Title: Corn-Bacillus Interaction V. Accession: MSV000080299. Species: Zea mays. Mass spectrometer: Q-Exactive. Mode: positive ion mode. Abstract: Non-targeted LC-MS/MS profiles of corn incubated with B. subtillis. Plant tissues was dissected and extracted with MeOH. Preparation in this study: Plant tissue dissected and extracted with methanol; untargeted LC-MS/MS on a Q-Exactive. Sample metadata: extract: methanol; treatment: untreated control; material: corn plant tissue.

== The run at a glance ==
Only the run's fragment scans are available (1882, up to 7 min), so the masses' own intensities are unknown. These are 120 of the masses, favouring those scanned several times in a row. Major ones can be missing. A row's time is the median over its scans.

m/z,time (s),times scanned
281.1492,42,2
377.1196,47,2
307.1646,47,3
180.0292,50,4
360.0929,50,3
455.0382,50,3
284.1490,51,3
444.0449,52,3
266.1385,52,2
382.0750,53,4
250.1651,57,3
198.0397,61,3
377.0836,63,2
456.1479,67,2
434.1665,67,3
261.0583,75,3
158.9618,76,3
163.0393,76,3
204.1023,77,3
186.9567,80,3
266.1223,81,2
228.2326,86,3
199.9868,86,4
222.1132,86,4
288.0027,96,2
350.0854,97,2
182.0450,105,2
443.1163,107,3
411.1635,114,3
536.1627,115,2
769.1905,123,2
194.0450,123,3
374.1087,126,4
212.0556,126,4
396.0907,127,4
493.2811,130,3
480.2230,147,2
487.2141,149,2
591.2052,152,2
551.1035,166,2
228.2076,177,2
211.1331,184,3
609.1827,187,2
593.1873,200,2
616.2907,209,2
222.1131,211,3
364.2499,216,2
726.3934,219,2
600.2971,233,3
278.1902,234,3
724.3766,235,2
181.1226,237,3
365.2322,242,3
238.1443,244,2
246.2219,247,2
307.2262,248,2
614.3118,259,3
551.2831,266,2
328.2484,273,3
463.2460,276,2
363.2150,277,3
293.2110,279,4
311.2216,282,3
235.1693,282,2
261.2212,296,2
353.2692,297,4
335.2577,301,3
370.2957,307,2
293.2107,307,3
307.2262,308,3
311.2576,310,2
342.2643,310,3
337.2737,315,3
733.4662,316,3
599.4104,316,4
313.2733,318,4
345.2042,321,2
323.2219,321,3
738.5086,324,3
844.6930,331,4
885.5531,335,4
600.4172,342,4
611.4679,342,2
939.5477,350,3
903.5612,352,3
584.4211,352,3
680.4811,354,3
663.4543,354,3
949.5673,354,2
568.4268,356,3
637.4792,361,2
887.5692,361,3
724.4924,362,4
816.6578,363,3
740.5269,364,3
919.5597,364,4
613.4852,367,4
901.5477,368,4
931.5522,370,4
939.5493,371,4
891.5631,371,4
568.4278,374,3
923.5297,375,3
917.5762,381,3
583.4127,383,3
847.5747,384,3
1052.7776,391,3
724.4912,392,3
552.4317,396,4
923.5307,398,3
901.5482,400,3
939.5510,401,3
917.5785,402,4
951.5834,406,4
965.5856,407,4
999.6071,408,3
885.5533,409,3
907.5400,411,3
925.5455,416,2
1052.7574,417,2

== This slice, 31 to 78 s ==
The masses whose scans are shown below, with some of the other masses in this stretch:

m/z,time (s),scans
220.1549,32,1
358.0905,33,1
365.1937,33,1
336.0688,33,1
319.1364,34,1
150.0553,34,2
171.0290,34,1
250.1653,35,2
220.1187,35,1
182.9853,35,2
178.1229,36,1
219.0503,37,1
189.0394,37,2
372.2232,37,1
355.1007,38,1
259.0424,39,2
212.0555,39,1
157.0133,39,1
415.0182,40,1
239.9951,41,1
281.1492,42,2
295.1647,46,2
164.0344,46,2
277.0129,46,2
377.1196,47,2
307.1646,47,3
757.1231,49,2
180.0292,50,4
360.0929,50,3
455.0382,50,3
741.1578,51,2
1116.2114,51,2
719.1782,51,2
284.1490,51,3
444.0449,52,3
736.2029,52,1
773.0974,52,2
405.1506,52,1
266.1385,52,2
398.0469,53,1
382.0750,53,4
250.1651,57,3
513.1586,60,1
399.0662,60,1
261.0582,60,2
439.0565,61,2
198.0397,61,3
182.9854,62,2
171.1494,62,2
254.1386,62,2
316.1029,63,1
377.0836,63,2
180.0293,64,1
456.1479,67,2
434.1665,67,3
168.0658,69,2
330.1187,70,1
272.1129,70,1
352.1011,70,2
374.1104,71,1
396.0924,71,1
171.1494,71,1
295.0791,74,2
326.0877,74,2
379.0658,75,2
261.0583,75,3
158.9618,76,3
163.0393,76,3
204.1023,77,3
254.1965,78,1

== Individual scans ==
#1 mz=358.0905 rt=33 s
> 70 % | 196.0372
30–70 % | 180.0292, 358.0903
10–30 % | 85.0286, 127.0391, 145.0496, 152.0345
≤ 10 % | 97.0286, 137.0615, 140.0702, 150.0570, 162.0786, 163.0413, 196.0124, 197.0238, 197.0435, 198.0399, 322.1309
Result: Mass differences fit C6H10O5 to 196.0372. Low-mass fragments fit 127.0391 C6H7O3+, 97.0286 C5H5O2+, 85.0286 C4H5O2+.

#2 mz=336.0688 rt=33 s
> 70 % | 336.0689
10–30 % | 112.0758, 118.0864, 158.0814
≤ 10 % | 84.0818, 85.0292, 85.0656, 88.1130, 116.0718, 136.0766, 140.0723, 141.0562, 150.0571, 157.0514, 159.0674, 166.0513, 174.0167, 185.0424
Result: Ion formula probably C13H15NNaO8+.
Annotated peaks:
- 336.0689 = C13H15NNaO8+ precursor
- 185.0424 = C6H10NaO5+
- 174.0167 = C7H5NNaO3+
- 159.0674 = C10H9NO+•
- 158.0814 = C7H12NO3+
- 118.0864 = C5H12NO2+
- 112.0758 = C6H10NO+
- 85.0292 = C4H5O2+
- 84.0818 = C5H10N+

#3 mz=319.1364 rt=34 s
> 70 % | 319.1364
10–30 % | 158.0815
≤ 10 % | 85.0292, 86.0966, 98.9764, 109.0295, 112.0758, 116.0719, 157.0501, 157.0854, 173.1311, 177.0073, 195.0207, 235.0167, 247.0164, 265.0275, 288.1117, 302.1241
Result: Low-mass fragments fit 158.0815 C7H12NO3+, 112.0758 C6H10NO+, 86.0966 C5H12N+, 85.0292 C4H5O2+.

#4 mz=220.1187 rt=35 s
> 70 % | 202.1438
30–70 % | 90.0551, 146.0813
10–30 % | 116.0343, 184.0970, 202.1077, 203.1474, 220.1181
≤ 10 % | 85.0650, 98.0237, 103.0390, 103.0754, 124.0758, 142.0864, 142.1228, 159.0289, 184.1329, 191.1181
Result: [M+H]+ of C9H17NO5, probably pantothenic acid, CC(C)(CO)C(O)C(=O)NCCC(=O)O.
Annotated peaks:
- 220.1181 = C9H18NO5+ precursor
- 202.1077 = C9H16NO4+ (loss of H2O)
- 184.0970 = C9H14NO3+ (loss of 2 H2O)
- 146.0813 = C6H12NO3+ (*NC(=O)C(O)C(C)(C)CO)
- 142.0864 = C7H12NO2+ (loss of C2H6O3)
- 124.0758 = C7H10NO+
- 116.0343 = C4H6NO3+ (*C(=O)NCCC(=O)O)
- 103.0754 = C5H11O2+ (*C(O)C(C)(C)CO)
- 98.0237 = C4H4NO2+
- 90.0551 = C3H8NO2+
- 85.0650 = C5H9O+
Chance of each structure for C9H17NO5 [M+H]+:
- pantothenic acid, CC(C)(CO)C(O)C(=O)NCCC(=O)O (84%)
- none of these (16%)

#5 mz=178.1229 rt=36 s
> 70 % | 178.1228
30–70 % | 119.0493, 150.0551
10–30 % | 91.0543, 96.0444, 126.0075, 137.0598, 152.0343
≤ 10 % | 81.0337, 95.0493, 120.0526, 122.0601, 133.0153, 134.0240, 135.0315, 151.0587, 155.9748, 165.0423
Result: C11H16NO+; most likely C11H15NO as [M+H]+. No structure assigned.

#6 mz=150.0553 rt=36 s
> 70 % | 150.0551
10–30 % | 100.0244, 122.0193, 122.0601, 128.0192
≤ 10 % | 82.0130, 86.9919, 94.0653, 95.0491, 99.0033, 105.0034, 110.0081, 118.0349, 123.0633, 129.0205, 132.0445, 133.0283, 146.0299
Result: Ion formula probably C8H8NO2+. A better scan would help confirm this.

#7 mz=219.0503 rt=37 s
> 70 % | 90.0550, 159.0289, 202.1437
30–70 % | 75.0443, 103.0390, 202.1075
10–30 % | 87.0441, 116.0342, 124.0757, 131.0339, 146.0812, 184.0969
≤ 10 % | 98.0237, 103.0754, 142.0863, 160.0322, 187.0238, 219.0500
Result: Ion formula probably C8H11O7+. A better scan would help confirm this. Much of the strong signal is not assigned to this ion.

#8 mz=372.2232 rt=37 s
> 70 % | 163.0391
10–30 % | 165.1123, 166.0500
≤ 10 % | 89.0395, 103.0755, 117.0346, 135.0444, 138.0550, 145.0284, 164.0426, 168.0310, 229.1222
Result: Low-mass fragments fit 138.0550 C7H8NO2+, 103.0755 C5H11O2+.

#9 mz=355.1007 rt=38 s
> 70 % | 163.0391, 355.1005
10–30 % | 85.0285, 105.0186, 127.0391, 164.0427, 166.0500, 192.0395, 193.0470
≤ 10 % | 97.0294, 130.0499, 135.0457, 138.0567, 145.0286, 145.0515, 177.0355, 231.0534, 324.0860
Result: C14H20NaO9+; most likely C14H20O9 as [M+Na]+. No structure assigned. Class: Organooxygen compounds. A better scan would help confirm this.
Annotated peaks:
- 355.1005 = C14H20NaO9+ precursor
- 193.0470 = C8H10NaO4+
- 192.0395 = C8H9NaO4+•
- 163.0391 = C9H7O3+
- 145.0286 = C9H5O2+
- 127.0391 = C6H7O3+
- 105.0186 = C3H5O4+
- 97.0294 = C5H5O2+
- 85.0285 = C4H5O2+
Chance of each structure for C14H20O9 [M+Na]+:
- Leonuriside A, COc1cc(O)cc(OC)c1OC1OC(CO)C(O)C(O)C1O (9%)
- Koaburaside, COc1cc(OC2OC(CO)C(O)C(O)C2O)cc(OC)c1O (5%)
- none of these (86%)

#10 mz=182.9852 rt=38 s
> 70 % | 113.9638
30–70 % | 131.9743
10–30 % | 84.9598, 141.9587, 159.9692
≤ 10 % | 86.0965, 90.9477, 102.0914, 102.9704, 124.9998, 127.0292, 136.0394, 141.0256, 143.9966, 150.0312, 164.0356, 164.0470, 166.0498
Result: Reads as inorganic or metal-containing ion.

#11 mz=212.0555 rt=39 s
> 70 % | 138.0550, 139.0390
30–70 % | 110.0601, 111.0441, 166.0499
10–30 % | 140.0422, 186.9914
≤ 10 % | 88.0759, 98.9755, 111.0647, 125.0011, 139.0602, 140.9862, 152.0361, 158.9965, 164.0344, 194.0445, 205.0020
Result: [M+H]+ of C9H9NO5, probably DIMBOA, COc1ccc2c(c1)OC(O)C(=O)N2O.
Annotated peaks:
- 166.0499 = C8H8NO3+ (loss of CH2O2)
- 139.0390 = C7H7O3+ (loss of C2H3NO2)
- 138.0550 = C7H8NO2+ (loss of C2H2O3)
- 111.0441 = C6H7O2+
- 110.0601 = C6H8NO+
Chance of each structure for C9H9NO5 [M+H]+:
- DIMBOA, COc1ccc2c(c1)OC(O)C(=O)N2O (73%)
- 2,5-dihydroxy-7-methoxy-4H-1,4-benzoxazin-3-one, COc1cc(O)c2c(c1)OC(O)C(=O)N2 (3%)
- none of these (24%)

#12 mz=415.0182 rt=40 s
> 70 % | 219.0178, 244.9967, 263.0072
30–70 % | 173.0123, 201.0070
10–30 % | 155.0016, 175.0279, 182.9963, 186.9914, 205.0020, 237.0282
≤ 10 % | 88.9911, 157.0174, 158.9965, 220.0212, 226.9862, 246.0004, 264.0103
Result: Reads as metal adduct ion.

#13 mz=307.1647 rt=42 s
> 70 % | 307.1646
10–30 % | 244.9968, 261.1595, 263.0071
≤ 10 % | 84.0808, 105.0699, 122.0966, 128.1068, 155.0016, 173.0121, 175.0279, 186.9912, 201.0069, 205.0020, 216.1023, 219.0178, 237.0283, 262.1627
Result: Reads as calcium adduct ion (CaC10H27N4O4+).

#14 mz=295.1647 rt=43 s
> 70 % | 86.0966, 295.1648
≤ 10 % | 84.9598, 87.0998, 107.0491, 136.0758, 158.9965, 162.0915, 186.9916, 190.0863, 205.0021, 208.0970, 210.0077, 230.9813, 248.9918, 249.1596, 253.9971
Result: Tentatively H-Leu-Tyr-OH, CC(C)CC(N)C(=O)NC(Cc1ccc(O)cc1)C(=O)O or a related isomer (C15H22N2O4, [M+H]+). A better scan would help confirm this.
Annotated peaks:
- 295.1648 = C15H23N2O4+ precursor
- 249.1596 = C14H21N2O2+ (loss of CH2O2)
- 190.0863 = C11H12NO2+
- 162.0915 = C10H12NO+
- 86.0966 = C5H12N+
Chance of each structure for C15H22N2O4 [M+H]+:
- H-Leu-Tyr-OH, CC(C)CC(N)C(=O)NC(Cc1ccc(O)cc1)C(=O)O (13%)
- Ile-Tyr, CCC(C)C(N)C(=O)NC(Cc1ccc(O)cc1)C(=O)O (9%)
- none of these (78%)

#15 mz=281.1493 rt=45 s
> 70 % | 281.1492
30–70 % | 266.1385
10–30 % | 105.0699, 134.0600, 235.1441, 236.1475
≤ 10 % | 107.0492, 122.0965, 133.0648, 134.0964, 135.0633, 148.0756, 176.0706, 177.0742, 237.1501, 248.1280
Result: Ion formula probably C14H21N2O4+.

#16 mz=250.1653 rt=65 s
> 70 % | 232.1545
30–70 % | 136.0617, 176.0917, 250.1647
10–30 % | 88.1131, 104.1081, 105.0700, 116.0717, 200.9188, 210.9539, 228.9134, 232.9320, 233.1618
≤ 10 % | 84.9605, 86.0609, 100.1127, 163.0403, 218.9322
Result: C11H24NO5+; most likely C11H23NO5 as [M+H]+. No structure assigned. A better scan would help confirm this.
Annotated peaks:
- 250.1647 = C11H24NO5+ precursor
- 232.1545 = C11H22NO4+ (loss of H2O)
- 176.0917 = C7H14NO4+ (loss of C4H10O)
- 105.0700 = C8H9+
- 100.1127 = C6H14N+
- 88.1131 = C5H14N+
- 86.0609 = C4H8NO+

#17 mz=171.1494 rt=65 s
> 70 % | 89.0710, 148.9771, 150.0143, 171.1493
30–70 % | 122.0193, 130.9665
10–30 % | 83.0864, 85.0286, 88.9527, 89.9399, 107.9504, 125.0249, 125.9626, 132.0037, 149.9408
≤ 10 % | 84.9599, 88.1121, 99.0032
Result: Ion formula probably C9H19N2O+. A better scan would help confirm this. Much of the strong signal is not assigned to this ion.

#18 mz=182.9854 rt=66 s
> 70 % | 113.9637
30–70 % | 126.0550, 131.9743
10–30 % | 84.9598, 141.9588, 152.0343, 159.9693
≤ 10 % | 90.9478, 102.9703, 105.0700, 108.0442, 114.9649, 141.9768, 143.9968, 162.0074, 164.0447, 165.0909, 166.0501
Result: Reads as inorganic or metal-containing ion.

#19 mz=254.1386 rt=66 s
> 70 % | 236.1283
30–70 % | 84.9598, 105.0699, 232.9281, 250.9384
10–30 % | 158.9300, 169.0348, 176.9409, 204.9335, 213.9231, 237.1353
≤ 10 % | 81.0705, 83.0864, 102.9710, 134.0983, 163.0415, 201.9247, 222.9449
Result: C13H20NO4+; most likely C13H19NO4 as [M+H]+. No structure assigned. Much of the strong signal is not assigned to this ion.

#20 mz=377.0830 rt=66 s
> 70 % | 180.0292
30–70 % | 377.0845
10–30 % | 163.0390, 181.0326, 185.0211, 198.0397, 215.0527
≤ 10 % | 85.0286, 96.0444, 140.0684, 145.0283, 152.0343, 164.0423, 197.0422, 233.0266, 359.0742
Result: Ion formula probably C16H18NaO9+. Much of the strong signal is not assigned to this ion.

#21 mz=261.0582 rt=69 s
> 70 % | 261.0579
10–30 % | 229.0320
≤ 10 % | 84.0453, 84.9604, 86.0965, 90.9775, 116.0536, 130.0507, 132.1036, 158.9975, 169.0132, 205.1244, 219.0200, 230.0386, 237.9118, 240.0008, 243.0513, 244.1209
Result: Mass differences fit CH4O to 229.0320.

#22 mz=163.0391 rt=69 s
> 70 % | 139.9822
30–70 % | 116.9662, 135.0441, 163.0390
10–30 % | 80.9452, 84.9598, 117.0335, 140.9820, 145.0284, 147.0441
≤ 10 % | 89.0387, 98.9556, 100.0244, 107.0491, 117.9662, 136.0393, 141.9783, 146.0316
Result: Ion formula probably C9H7O3+. Much of the strong signal is not assigned to this ion.

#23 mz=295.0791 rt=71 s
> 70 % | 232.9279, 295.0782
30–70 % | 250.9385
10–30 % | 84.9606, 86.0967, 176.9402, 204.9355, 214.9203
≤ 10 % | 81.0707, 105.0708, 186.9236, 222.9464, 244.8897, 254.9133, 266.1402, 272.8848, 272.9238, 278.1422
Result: Reads as inorganic or metal-containing ion.

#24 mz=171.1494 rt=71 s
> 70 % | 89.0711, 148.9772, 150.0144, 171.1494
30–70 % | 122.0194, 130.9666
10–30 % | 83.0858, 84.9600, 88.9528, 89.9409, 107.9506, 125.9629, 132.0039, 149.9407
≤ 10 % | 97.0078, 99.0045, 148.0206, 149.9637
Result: Ion formula probably C9H19N2O+. A better scan would help confirm this. Much of the strong signal is not assigned to this ion.

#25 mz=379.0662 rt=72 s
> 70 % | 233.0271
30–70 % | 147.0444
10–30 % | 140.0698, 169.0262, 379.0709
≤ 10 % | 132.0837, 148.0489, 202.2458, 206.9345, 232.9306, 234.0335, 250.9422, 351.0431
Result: [M+Na]+ of C15H16O10; best candidate, uncertain: Coumaroyl + C6H9O8, O=C(C=Cc1ccc(O)cc1)OC(C(=O)O)C(O)C(O)C(O)C(=O)O.
Annotated peaks:
- 233.0271 = C6H10NaO8+
- 169.0262 = C9H6NaO2+
- 147.0444 = C9H7O2+
Chance of each structure for C15H16O10 [M+Na]+:
- Coumaroyl + C6H9O8, O=C(C=Cc1ccc(O)cc1)OC(C(=O)O)C(O)C(O)C(O)C(=O)O (64%)
- none of these (36%)

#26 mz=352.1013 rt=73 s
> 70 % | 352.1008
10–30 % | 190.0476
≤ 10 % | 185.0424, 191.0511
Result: C14H19NNaO8+; most likely C14H19NO8 as [M+Na]+. No structure assigned.
Annotated peaks:
- 352.1008 = C14H19NNaO8+ precursor
- 190.0476 = C8H9NNaO3+
- 185.0424 = C6H10NaO5+
Chance of each structure for C14H19NO8 [M+Na]+:
- Lithospermoside, N#CC=C1C=CC(O)C(O)C1OC1OC(CO)C(O)C(O)C1O (10%)
- none of these (90%)

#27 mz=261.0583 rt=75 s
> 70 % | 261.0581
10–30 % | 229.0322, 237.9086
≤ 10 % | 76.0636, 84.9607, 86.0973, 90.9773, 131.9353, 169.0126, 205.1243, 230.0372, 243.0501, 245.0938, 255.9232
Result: C8H14NaO8+; most likely C8H14O8 as [M+Na]+. No structure assigned.
Annotated peaks:
- 261.0581 = C8H14NaO8+ precursor
- 229.0322 = C7H10NaO7+ (loss of CH4O)
- 169.0126 = C7H5O5+
Chance of each structure for C8H14O8 [M+Na]+:
- COC1(C(=O)O)OC(CO)C(O)C(O)C1O (15%)
- COC(C(O)C(=O)O)C(OC)C(O)C(=O)O (in silico) (5%)
- none of these (80%)

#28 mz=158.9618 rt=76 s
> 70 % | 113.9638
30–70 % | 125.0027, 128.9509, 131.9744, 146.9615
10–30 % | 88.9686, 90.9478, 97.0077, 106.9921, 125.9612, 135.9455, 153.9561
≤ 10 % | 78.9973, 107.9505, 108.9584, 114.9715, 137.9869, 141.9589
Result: Reads as salt cluster ion.

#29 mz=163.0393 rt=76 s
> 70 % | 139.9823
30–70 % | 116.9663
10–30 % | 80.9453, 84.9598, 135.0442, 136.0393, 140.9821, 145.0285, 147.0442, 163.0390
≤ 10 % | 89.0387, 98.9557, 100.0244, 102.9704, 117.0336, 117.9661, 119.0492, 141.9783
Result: Ion formula probably C9H7O3+. Much of the strong signal is not assigned to this ion.

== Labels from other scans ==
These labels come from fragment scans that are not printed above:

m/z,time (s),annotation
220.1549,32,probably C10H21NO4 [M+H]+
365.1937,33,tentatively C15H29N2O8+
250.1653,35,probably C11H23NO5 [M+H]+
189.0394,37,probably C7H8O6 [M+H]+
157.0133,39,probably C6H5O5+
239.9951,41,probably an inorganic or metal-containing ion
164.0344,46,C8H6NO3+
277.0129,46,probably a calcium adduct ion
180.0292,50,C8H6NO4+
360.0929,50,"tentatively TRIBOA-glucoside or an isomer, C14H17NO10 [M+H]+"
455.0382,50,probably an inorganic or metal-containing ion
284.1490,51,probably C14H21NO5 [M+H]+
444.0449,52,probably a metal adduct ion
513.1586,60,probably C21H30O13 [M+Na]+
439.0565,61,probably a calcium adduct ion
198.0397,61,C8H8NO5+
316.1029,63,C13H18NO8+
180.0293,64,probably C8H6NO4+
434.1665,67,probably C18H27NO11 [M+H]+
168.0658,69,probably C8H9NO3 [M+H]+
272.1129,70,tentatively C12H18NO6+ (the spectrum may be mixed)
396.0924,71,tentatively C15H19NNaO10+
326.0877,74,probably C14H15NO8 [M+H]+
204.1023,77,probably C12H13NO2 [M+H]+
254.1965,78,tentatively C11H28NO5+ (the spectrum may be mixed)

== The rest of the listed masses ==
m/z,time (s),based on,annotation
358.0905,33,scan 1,not assigned
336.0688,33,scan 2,tentatively C13H15NNaO8+
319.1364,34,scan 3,not assigned
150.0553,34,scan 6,tentatively C8H8NO2+
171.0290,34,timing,probably [M+H-H2O]+ of the molecule that gives 189.0394 (C7H8O6)
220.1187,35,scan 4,"likely pantothenic acid, C9H17NO5 [M+H]+"
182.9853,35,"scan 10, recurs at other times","probably an inorganic or metal-containing ion (perhaps background, or a peak's tail)"
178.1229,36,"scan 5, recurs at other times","probably C11H15NO [M+H]+ (perhaps background, or a peak's tail)"
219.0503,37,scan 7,tentatively C8H11O7+ (the spectrum may be mixed)
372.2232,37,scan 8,not assigned
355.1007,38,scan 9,probably C14H20O9 [M+Na]+
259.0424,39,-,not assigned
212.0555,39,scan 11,"likely DIMBOA, C9H9NO5 [M+H]+"
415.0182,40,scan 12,probably a metal adduct ion
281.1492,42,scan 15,tentatively C14H21N2O4+
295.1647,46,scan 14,"tentatively H-Leu-Tyr-OH or an isomer, C15H22N2O4 [M+H]+"
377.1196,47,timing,probably [M+NH4]+ of the molecule that gives 360.0929 (tentatively TRIBOA-glucoside or an isomer)
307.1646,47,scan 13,probably a calcium adduct ion
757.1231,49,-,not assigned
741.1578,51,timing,probably [2M+Na]+ of the molecule that gives 360.0929 (tentatively TRIBOA-glucoside or an isomer)
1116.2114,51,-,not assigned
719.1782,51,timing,probably [2M+H]+ of the molecule that gives 360.0929 (tentatively TRIBOA-glucoside or an isomer)
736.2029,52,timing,probably [2M+NH4]+ of the molecule that gives 360.0929 (tentatively TRIBOA-glucoside or an isomer)
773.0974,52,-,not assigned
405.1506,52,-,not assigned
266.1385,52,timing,probably [M+H-H2O]+ of the molecule that gives 284.1490 (C14H21NO5)
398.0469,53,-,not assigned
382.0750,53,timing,probably [M+Na]+ of the molecule that gives 360.0929 (tentatively TRIBOA-glucoside or an isomer)
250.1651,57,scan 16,probably C11H23NO5 [M+H]+
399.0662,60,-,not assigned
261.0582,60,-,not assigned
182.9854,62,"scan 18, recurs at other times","probably an inorganic or metal-containing ion (perhaps background, or a peak's tail)"
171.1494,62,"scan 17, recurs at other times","tentatively C9H19N2O+ (the spectrum may be mixed) (perhaps background, or a peak's tail)"
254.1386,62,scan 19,probably C13H19NO4 [M+H]+ (the spectrum may be mixed)
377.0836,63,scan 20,tentatively C16H18NaO9+ (the spectrum may be mixed)
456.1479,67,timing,probably [M+Na]+ of the molecule that gives 434.1665 (C18H27NO11)
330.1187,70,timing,probably [M+H]+ of the molecule that gives 352.1011 (C14H19NO8)
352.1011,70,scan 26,probably C14H19NO8 [M+Na]+
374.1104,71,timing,probably [M+NH4]+ of the molecule that gives 379.0658 (tentatively Coumaroyl + C6H9O8)
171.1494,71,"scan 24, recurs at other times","tentatively C9H19N2O+ (the spectrum may be mixed) (perhaps background, or a peak's tail)"
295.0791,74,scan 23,probably an inorganic or metal-containing ion
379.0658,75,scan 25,"tentatively Coumaroyl + C6H9O8, C15H16O10 [M+Na]+"
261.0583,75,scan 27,probably C8H14O8 [M+Na]+
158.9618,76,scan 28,probably a salt cluster ion
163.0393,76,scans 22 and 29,tentatively C9H7O3+ (the spectrum may be mixed)

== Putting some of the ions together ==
- At 37 s, 2 masses probably come from one molecule, C7H8O6: 189.0394 [M+H]+ and 171.0290 [M+H-H2O]+.
- At 50 s, 6 masses probably come from one molecule, tentatively TRIBOA-glucoside or an isomer (C14H17NO10): 360.0929 [M+H]+, 382.0750 [M+Na]+, 377.1196 [M+NH4]+, 719.1782 [2M+H]+, 741.1578 [2M+Na]+ and 736.2029 [2M+NH4]+.
- At 51 s, 2 masses probably come from one molecule, C14H21NO5: 284.1490 [M+H]+ and 266.1385 [M+H-H2O]+.
- At 67 s, 2 masses probably come from one molecule, C18H27NO11: 434.1665 [M+H]+ and 456.1479 [M+Na]+.
- At 70 s, 2 masses probably come from one molecule, C14H19NO8: 352.1011 [M+Na]+ and 330.1187 [M+H]+.
- At 75 s, 2 masses probably come from one molecule, tentatively Coumaroyl + C6H9O8 (C15H16O10): 379.0658 [M+Na]+ and 374.1104 [M+NH4]+.